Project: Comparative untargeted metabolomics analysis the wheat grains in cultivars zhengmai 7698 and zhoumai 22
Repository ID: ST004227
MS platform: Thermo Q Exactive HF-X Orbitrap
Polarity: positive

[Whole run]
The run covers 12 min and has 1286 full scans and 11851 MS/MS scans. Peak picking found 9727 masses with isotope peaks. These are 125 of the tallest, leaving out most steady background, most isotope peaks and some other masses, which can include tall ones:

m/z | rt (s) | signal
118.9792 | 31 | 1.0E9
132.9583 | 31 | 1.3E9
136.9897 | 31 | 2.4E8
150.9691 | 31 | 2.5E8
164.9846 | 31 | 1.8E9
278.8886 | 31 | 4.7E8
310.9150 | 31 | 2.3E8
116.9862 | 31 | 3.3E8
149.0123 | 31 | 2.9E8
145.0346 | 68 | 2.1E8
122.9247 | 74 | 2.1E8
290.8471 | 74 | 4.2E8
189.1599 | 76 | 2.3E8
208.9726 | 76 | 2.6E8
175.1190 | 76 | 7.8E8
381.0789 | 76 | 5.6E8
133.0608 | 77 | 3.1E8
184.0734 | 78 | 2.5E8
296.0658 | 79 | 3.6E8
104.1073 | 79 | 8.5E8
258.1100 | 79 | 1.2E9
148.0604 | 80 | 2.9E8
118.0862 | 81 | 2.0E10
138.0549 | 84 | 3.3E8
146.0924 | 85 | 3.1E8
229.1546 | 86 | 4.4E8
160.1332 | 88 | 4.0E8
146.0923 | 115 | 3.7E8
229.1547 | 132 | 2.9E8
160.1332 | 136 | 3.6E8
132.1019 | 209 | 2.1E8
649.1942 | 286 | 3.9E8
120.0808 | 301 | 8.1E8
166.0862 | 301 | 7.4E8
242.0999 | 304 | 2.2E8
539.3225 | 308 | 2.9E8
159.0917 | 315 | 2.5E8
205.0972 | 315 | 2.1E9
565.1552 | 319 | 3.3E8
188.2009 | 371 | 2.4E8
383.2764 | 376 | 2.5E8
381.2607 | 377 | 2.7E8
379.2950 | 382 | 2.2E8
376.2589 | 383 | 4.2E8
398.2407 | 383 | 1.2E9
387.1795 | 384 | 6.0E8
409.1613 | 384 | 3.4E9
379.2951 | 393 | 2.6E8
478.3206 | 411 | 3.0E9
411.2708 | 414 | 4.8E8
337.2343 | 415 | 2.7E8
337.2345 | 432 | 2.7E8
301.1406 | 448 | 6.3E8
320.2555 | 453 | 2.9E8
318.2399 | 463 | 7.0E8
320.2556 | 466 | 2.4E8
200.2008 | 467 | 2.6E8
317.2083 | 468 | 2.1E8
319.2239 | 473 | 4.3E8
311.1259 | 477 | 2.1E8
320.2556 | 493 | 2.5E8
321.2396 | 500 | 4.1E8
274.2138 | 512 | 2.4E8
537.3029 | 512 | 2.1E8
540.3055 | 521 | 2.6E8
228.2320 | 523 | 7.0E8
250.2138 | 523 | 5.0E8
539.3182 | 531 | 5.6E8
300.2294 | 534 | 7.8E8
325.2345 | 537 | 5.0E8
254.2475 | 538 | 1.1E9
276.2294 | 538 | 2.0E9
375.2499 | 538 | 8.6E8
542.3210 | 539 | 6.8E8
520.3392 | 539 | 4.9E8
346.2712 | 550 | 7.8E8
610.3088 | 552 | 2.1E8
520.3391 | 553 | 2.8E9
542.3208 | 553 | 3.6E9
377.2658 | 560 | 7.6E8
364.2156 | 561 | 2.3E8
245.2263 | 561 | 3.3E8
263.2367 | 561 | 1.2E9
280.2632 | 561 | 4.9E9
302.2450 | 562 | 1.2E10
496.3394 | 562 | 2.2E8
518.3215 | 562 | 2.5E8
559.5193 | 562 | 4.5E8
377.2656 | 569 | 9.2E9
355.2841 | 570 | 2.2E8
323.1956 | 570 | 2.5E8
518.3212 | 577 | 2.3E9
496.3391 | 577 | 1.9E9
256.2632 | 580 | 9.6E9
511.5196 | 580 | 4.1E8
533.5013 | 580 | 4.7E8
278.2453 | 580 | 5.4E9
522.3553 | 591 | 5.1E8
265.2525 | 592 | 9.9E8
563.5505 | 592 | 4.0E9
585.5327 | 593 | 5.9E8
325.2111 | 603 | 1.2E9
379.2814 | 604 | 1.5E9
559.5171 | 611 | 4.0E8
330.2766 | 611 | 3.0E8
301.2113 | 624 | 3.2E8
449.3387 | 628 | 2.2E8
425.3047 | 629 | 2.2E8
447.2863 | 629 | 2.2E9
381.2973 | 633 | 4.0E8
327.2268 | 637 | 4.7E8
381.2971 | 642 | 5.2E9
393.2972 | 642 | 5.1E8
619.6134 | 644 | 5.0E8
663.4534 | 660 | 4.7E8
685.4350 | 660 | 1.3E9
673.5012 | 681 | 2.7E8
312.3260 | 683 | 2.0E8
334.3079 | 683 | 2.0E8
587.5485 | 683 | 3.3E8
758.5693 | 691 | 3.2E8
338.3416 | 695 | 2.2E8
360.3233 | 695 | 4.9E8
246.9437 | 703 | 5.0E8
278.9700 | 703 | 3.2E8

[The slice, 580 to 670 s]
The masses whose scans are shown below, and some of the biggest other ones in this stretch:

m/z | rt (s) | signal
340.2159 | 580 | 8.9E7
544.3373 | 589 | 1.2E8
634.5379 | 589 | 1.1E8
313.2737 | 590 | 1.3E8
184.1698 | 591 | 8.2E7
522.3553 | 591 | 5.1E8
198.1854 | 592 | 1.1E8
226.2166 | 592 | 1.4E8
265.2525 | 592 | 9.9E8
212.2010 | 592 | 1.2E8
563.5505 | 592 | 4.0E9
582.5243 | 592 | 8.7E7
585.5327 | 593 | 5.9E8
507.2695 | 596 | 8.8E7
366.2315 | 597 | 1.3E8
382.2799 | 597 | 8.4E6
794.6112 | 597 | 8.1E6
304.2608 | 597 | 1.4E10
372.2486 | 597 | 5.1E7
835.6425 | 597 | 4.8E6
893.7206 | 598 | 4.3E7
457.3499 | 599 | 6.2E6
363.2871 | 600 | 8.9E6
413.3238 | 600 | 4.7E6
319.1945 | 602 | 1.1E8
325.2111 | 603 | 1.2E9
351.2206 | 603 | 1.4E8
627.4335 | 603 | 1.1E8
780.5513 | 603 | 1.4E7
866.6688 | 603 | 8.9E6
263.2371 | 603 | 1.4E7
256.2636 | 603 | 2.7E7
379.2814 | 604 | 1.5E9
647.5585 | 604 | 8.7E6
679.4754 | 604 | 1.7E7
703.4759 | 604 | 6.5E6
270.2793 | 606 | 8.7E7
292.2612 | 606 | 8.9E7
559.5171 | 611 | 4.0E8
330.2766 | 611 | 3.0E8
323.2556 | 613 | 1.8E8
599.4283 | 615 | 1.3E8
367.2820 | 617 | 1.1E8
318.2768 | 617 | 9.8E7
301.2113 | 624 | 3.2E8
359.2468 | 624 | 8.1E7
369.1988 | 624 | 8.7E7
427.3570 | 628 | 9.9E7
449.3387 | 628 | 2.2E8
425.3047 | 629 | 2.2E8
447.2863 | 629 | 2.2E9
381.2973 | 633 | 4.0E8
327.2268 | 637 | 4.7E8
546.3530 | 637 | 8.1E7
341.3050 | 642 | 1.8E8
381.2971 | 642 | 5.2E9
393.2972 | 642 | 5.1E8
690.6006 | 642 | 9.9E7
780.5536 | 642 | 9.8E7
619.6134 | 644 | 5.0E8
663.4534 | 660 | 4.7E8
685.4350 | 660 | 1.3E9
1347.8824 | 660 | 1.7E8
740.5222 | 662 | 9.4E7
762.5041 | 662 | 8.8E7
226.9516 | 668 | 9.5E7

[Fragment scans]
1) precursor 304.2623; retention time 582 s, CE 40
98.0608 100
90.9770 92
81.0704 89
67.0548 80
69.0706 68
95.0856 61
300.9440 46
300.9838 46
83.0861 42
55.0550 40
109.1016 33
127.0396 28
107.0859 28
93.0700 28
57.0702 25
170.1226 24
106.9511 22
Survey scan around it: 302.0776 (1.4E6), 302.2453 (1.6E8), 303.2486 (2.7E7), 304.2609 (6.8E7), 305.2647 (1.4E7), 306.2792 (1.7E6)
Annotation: Best ion formula, uncertain: C20H34NO+. Another ion of the same compound would help confirm this.
Fragment ions:
55.0550: C4H7+
57.0702: C4H9+
67.0548: C5H7+
69.0706: C5H9+
81.0704: C6H9+
83.0861: C6H11+
93.0700: C7H9+
95.0856: C7H11+
98.0608: C5H8NO+
107.0859: C8H11+
109.1016: C8H13+

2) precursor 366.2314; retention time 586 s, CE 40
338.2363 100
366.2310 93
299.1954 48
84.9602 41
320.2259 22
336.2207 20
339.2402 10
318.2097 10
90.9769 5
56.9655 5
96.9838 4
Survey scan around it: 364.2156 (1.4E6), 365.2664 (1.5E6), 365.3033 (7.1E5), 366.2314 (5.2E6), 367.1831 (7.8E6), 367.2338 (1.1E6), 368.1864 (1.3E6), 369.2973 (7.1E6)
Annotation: Neutral losses: CH2O to 336.2207, CH2O2 to 320.2259.

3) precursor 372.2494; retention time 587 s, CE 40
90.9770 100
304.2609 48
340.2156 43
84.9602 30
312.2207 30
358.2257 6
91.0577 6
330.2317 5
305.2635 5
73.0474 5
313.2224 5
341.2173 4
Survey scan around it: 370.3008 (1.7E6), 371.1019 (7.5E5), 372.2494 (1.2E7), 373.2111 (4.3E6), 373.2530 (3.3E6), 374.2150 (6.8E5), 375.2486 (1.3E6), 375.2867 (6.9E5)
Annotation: Best ion formula, uncertain: C18H34N3O5+. This spectrum alone may not be enough to confirm it. Much of the strong signal is not assigned to this ion.

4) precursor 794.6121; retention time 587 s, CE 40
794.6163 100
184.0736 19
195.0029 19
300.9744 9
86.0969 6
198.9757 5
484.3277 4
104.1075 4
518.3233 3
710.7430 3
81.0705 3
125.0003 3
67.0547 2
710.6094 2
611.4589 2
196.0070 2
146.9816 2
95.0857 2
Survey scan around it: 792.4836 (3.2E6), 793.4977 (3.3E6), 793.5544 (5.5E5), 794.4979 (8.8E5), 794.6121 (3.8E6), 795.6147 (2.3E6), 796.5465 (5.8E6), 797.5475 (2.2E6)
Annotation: Low-mass fragments fit 104.1075 C5H14NO+, 95.0857 C7H11+, 86.0969 C5H12N+, 81.0705 C6H9+, 67.0547 C5H7+.

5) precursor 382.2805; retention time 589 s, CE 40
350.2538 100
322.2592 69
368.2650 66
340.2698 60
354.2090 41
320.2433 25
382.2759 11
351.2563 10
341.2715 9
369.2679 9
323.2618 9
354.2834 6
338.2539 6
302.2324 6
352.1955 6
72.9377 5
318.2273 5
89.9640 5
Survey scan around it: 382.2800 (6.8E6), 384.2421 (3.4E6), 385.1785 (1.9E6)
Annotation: Formula candidates: C18H40NO7+ 0.58. The first would be C18H36O7 as [M+NH4]+. Assuming C18H40NO7+: peaks explained: 368.2650 C17H38NO7+, 350.2538 C17H36NO6+, 338.2539 C16H36NO6+, 322.2592 C16H36NO5+, 320.2433 C16H34NO5+, 318.2273 C16H32NO5+, 302.2324 C16H32NO4+. Neutral losses: C2H2O to 340.2698, C2H4O2 to 322.2592.

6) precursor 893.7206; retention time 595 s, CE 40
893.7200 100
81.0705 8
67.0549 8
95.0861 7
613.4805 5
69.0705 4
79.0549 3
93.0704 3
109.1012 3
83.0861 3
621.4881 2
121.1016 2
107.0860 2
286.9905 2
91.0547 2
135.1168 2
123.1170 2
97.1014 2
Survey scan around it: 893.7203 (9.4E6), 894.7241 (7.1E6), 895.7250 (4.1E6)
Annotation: Best ion formula, uncertain: C55H98NaO7+.
Fragment ions:
67.0549: C5H7+
69.0705: C5H9+
79.0549: C6H7+
81.0705: C6H9+
83.0861: C6H11+
91.0547: C7H7+
93.0704: C7H9+
95.0861: C7H11+
97.1014: C7H13+
107.0860: C8H11+
109.1012: C8H13+
121.1016: C9H13+
123.1170: C9H15+
135.1168: C10H15+
613.4805: C37H66NaO5+
621.4881: C39H66NaO4+
893.7200: precursor

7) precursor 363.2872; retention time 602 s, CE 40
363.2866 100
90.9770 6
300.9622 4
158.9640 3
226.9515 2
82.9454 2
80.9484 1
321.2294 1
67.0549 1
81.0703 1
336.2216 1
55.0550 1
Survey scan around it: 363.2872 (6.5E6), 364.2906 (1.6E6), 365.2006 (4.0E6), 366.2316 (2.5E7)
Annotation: Low-mass fragments fit 81.0703 C6H9+, 67.0549 C5H7+, 55.0550 C4H7+.

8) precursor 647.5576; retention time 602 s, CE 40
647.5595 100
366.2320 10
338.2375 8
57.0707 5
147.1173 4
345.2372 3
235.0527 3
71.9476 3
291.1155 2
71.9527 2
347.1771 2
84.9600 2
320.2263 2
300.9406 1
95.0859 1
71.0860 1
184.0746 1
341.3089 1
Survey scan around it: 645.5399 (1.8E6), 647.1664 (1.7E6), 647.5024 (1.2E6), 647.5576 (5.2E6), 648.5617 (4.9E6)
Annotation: Low-mass fragments fit 147.1173 C11H15+, 95.0859 C7H11+, 71.0860 C5H11+.

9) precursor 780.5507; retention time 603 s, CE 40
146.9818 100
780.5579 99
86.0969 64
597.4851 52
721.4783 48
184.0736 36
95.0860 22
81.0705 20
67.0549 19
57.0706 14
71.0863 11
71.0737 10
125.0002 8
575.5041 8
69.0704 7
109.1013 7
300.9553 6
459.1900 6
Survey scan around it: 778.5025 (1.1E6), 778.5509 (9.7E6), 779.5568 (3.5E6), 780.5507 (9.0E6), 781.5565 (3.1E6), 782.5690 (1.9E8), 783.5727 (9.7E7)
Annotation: C42H80NNaO8P+; most likely C42H80NO8P as [M+Na]+. No structure assigned.
Fragment ions:
57.0706: C4H9+
67.0549: C5H7+
69.0704: C5H9+
71.0863: C5H11+
81.0705: C6H9+
86.0969: C5H12N+
95.0860: C7H11+
109.1013: C8H13+
146.9818: C2H5NaO4P+
721.4783: C39H71NaO8P+
780.5579: precursor

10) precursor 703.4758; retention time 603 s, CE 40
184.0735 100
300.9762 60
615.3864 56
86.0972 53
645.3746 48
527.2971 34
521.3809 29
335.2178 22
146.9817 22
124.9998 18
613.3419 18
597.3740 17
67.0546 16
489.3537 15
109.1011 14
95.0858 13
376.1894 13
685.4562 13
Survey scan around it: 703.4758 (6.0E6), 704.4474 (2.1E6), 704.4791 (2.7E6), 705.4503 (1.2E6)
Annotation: Low-mass fragments fit 109.1011 C8H13+, 95.0858 C7H11+, 86.0972 C5H12N+, 67.0546 C5H7+.

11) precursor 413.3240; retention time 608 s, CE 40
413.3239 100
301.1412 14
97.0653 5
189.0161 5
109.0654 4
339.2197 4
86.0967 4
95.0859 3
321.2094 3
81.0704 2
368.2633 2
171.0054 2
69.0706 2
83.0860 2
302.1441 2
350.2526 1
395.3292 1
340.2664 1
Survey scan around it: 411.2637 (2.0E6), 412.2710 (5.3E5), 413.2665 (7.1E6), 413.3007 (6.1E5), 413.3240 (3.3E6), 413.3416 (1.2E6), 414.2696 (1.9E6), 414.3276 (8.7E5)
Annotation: Low-mass fragments fit 109.0654 C7H9O+, 97.0653 C6H9O+, 95.0859 C7H11+, 86.0967 C5H12N+, 83.0860 C6H11+, 81.0704 C6H9+, 69.0706 C5H9+. The spectrum may be mixed.

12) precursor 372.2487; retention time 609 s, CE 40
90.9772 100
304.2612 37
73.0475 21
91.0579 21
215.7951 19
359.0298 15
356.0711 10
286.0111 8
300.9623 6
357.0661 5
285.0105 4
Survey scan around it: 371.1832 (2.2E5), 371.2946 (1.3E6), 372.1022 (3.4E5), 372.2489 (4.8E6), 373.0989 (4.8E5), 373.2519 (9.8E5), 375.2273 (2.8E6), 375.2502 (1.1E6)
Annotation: Best ion formula, uncertain: C18H34N3O5+. This spectrum alone may not be enough to confirm it. Much of the strong signal is not assigned to this ion.

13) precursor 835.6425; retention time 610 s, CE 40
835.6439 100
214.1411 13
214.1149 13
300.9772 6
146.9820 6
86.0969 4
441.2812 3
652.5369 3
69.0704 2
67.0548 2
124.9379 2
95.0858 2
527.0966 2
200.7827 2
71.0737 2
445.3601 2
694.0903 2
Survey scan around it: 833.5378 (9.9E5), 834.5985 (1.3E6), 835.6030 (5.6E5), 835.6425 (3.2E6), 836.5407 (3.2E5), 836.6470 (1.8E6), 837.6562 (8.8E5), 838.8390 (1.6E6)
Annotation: Low-mass fragments fit 95.0858 C7H11+, 86.0969 C5H12N+, 69.0704 C5H9+, 67.0548 C5H7+.

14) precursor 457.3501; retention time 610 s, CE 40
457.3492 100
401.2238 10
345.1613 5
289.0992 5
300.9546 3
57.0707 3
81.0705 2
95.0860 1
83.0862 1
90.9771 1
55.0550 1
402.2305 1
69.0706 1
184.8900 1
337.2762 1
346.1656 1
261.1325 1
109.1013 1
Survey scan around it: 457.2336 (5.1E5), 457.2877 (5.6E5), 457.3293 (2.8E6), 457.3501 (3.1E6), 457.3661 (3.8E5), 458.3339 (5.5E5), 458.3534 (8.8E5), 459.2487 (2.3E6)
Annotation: Low-mass fragments fit 109.1013 C8H13+, 95.0860 C7H11+, 83.0862 C6H11+, 81.0705 C6H9+, 69.0706 C5H9+, 55.0550 C4H7+. The spectrum may be mixed.

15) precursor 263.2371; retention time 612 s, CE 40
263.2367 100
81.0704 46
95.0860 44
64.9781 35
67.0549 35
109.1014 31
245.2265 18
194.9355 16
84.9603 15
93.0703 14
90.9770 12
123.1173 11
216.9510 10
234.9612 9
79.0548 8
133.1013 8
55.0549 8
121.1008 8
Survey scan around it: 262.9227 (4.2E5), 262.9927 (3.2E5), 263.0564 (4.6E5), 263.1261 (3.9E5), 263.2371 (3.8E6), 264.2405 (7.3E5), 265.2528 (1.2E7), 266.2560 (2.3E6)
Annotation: The ion is C18H31O+.
Fragment ions:
55.0549: C4H7+
67.0549: C5H7+
79.0548: C6H7+
81.0704: C6H9+
93.0703: C7H9+
95.0860: C7H11+
109.1014: C8H13+
121.1008: C9H13+
123.1173: C9H15+
133.1013: C10H13+
245.2265: C18H29+
263.2367: precursor

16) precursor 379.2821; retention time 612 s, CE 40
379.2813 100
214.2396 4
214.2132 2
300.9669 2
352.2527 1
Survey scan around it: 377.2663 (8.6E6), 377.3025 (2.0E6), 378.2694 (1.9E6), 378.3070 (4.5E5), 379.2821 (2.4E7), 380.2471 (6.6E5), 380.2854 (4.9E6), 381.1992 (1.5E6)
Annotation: The ion is C21H40NaO4+. Another ion of the same compound would help confirm this.

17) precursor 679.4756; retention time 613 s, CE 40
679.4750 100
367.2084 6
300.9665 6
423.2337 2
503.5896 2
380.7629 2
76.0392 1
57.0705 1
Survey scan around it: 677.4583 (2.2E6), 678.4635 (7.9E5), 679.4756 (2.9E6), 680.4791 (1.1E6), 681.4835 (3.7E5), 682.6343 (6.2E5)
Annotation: Best ion formula, uncertain: C37H68NaO9+. Another ion of the same compound would help confirm this.

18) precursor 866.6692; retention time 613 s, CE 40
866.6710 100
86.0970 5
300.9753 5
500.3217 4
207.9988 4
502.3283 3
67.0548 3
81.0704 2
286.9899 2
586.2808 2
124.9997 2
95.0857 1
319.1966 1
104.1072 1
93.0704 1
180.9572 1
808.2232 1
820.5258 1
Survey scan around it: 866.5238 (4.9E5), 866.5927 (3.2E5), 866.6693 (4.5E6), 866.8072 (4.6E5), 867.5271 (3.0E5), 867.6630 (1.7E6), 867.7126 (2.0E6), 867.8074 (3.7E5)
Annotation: Low-mass fragments fit 104.1072 C5H14NO+, 95.0857 C7H11+, 93.0704 C7H9+, 86.0970 C5H12N+, 81.0704 C6H9+, 67.0548 C5H7+.

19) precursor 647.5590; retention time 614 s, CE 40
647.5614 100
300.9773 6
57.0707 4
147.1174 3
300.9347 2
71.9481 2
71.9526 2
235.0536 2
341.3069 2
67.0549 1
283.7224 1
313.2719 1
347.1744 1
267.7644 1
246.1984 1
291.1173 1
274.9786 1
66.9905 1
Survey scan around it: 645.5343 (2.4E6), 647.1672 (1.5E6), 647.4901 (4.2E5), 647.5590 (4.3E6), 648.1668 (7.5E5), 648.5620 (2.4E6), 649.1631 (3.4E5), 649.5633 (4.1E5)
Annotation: Low-mass fragments fit 147.1174 C11H15+, 67.0549 C5H7+, 57.0707 C4H9+.

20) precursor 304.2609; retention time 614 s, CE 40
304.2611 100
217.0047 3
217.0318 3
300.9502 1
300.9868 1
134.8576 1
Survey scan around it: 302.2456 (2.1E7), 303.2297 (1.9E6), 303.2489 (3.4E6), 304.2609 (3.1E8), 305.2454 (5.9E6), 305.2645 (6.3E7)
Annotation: Best ion formula, uncertain: C18H35NNaO+. May be an in-source fragment.

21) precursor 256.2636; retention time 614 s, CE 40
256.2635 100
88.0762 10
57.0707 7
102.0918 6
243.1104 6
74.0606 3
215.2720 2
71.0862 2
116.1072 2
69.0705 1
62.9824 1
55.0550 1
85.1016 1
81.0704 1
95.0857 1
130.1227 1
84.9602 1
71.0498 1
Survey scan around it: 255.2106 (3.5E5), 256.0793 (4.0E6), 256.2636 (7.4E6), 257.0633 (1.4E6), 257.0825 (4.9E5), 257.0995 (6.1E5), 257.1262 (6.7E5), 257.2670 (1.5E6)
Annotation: [M+H]+ of C16H33NO; probably Palmitamide, CCCCCCCCCCCCCCCC(N)=O or a near isomer.
Fragment ions:
55.0550: C4H7+
57.0707: C4H9+
69.0705: C5H9+
71.0498: C4H7O+
71.0862: C5H11+
74.0606: C3H8NO+
81.0704: C6H9+
85.1016: C6H13+
88.0762: C4H10NO+
95.0857: C7H11+
102.0918: C5H12NO+
116.1072: C6H14NO+
130.1227: C7H16NO+
256.2635: precursor

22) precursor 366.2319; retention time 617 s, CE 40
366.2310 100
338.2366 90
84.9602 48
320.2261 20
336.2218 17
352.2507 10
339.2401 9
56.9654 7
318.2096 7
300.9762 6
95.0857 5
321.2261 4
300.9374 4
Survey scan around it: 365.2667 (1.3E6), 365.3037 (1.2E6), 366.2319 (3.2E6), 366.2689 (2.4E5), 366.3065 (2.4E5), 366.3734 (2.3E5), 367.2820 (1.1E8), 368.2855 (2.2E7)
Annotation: Neutral losses: CH2O to 336.2218. Low-mass fragments fit 95.0857 C7H11+.

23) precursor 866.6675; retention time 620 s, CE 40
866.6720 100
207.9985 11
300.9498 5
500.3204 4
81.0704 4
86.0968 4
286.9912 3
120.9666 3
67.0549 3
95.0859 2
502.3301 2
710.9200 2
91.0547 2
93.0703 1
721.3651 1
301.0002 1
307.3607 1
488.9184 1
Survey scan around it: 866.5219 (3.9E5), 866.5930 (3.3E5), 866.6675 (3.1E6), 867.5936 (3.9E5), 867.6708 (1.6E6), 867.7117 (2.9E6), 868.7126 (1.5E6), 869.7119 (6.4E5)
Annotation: Low-mass fragments fit 95.0859 C7H11+, 93.0703 C7H9+, 91.0547 C7H7+, 86.0968 C5H12N+, 81.0704 C6H9+, 67.0549 C5H7+.

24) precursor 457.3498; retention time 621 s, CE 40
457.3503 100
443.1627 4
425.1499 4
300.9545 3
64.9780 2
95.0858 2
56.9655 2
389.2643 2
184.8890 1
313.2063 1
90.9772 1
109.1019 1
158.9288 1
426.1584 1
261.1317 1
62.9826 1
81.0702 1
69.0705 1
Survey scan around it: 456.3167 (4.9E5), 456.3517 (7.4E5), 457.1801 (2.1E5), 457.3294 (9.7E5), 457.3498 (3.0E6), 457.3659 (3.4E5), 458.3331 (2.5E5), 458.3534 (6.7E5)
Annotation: Low-mass fragments fit 109.1019 C8H13+, 95.0858 C7H11+, 81.0702 C6H9+, 69.0705 C5H9+.

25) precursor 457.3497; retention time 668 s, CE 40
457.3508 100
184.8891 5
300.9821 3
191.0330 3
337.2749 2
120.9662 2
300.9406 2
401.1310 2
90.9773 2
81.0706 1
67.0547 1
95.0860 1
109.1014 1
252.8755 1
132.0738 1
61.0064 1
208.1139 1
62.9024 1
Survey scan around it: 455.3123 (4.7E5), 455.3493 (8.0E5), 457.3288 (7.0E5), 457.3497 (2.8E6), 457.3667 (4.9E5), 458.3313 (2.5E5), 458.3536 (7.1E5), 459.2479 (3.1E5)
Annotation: Low-mass fragments fit 109.1014 C8H13+, 95.0860 C7H11+, 81.0706 C6H9+, 67.0547 C5H7+.

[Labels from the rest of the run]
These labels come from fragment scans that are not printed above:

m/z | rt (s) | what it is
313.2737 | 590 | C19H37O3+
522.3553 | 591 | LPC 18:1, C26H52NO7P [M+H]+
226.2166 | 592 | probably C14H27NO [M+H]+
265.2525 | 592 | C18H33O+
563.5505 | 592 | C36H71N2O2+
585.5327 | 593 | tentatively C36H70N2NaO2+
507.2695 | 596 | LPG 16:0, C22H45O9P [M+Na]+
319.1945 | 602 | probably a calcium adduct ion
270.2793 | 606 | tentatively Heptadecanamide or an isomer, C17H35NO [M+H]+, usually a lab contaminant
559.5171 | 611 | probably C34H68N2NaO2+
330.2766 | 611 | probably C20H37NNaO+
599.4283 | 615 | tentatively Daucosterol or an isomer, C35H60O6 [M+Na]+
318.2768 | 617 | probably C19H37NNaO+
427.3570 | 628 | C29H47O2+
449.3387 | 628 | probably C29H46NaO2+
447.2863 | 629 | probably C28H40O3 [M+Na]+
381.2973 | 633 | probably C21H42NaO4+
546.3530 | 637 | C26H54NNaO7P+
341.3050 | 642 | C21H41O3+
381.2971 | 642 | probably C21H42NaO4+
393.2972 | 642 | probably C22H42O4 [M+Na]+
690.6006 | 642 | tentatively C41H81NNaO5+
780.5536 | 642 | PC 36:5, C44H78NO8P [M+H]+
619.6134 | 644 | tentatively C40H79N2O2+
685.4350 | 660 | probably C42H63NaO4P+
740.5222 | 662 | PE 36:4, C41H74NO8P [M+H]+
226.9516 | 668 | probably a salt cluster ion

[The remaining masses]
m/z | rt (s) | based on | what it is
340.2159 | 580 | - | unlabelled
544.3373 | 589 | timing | probably [M+Na]+ of the molecule that gives 522.3553 (LPC 18:1)
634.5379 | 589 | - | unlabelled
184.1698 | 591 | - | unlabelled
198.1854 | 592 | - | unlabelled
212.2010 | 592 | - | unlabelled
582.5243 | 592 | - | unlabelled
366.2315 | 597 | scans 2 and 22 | unlabelled
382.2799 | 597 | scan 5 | unlabelled
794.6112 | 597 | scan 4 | unlabelled
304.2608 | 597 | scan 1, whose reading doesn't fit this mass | unlabelled
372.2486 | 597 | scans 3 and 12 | tentatively C18H34N3O5+ (the spectrum may be mixed)
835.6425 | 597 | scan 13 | unlabelled
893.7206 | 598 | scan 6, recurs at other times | tentatively C55H98NaO7+ (perhaps background, or a peak's tail)
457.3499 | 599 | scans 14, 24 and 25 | unlabelled
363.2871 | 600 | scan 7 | unlabelled
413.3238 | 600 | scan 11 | unlabelled
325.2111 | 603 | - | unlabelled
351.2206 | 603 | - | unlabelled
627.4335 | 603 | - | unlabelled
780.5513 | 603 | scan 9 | probably C42H80NO8P [M+Na]+
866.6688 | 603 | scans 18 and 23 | unlabelled
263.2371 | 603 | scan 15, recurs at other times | C18H31O+ (perhaps background, or a peak's tail)
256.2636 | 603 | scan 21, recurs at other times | likely Palmitamide or an isomer, C16H33NO [M+H]+, usually a lab contaminant (perhaps background, or a peak's tail)
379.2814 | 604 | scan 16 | probably C21H40NaO4+
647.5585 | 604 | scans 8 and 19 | unlabelled
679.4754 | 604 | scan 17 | tentatively C37H68NaO9+
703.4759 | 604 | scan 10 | unlabelled
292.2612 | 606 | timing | probably [M+Na]+ of the molecule that gives 270.2793 (tentatively Heptadecanamide or an isomer), usually a lab contaminant
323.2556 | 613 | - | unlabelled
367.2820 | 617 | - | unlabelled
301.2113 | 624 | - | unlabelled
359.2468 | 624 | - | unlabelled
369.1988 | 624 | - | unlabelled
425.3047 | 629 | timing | probably [M+H]+ of the molecule that gives 447.2863 (C28H40O3)
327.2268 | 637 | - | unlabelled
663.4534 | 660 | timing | probably [M+H]+ of the molecule that gives 685.4350 (C42H63O4P)
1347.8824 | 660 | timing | probably [2M+Na]+ of the molecule that gives 685.4350 (C42H63O4P)
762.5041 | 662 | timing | probably [M+Na]+ of the molecule that gives 740.5222 (PE 36:4)

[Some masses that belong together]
- At 591 s, 2 masses probably come from one molecule, LPC 18:1 (C26H52NO7P): 522.3553 [M+H]+ and 544.3373 [M+Na]+.
- At 606 s, 2 masses probably come from one molecule, tentatively Heptadecanamide or an isomer (C17H35NO), usually a lab contaminant: 270.2793 [M+H]+ and 292.2612 [M+Na]+.
- At 629 s, 2 masses probably come from one molecule, C28H40O3: 447.2863 [M+Na]+ and 425.3047 [M+H]+.
- At 660 s, 3 masses probably come from one molecule, C42H63O4P: 685.4350 [M+Na]+, 663.4534 [M+H]+ and 1347.8824 [2M+Na]+.
- At 662 s, 2 masses probably come from one molecule, PE 36:4 (C41H74NO8P): 740.5222 [M+H]+ and 762.5041 [M+Na]+.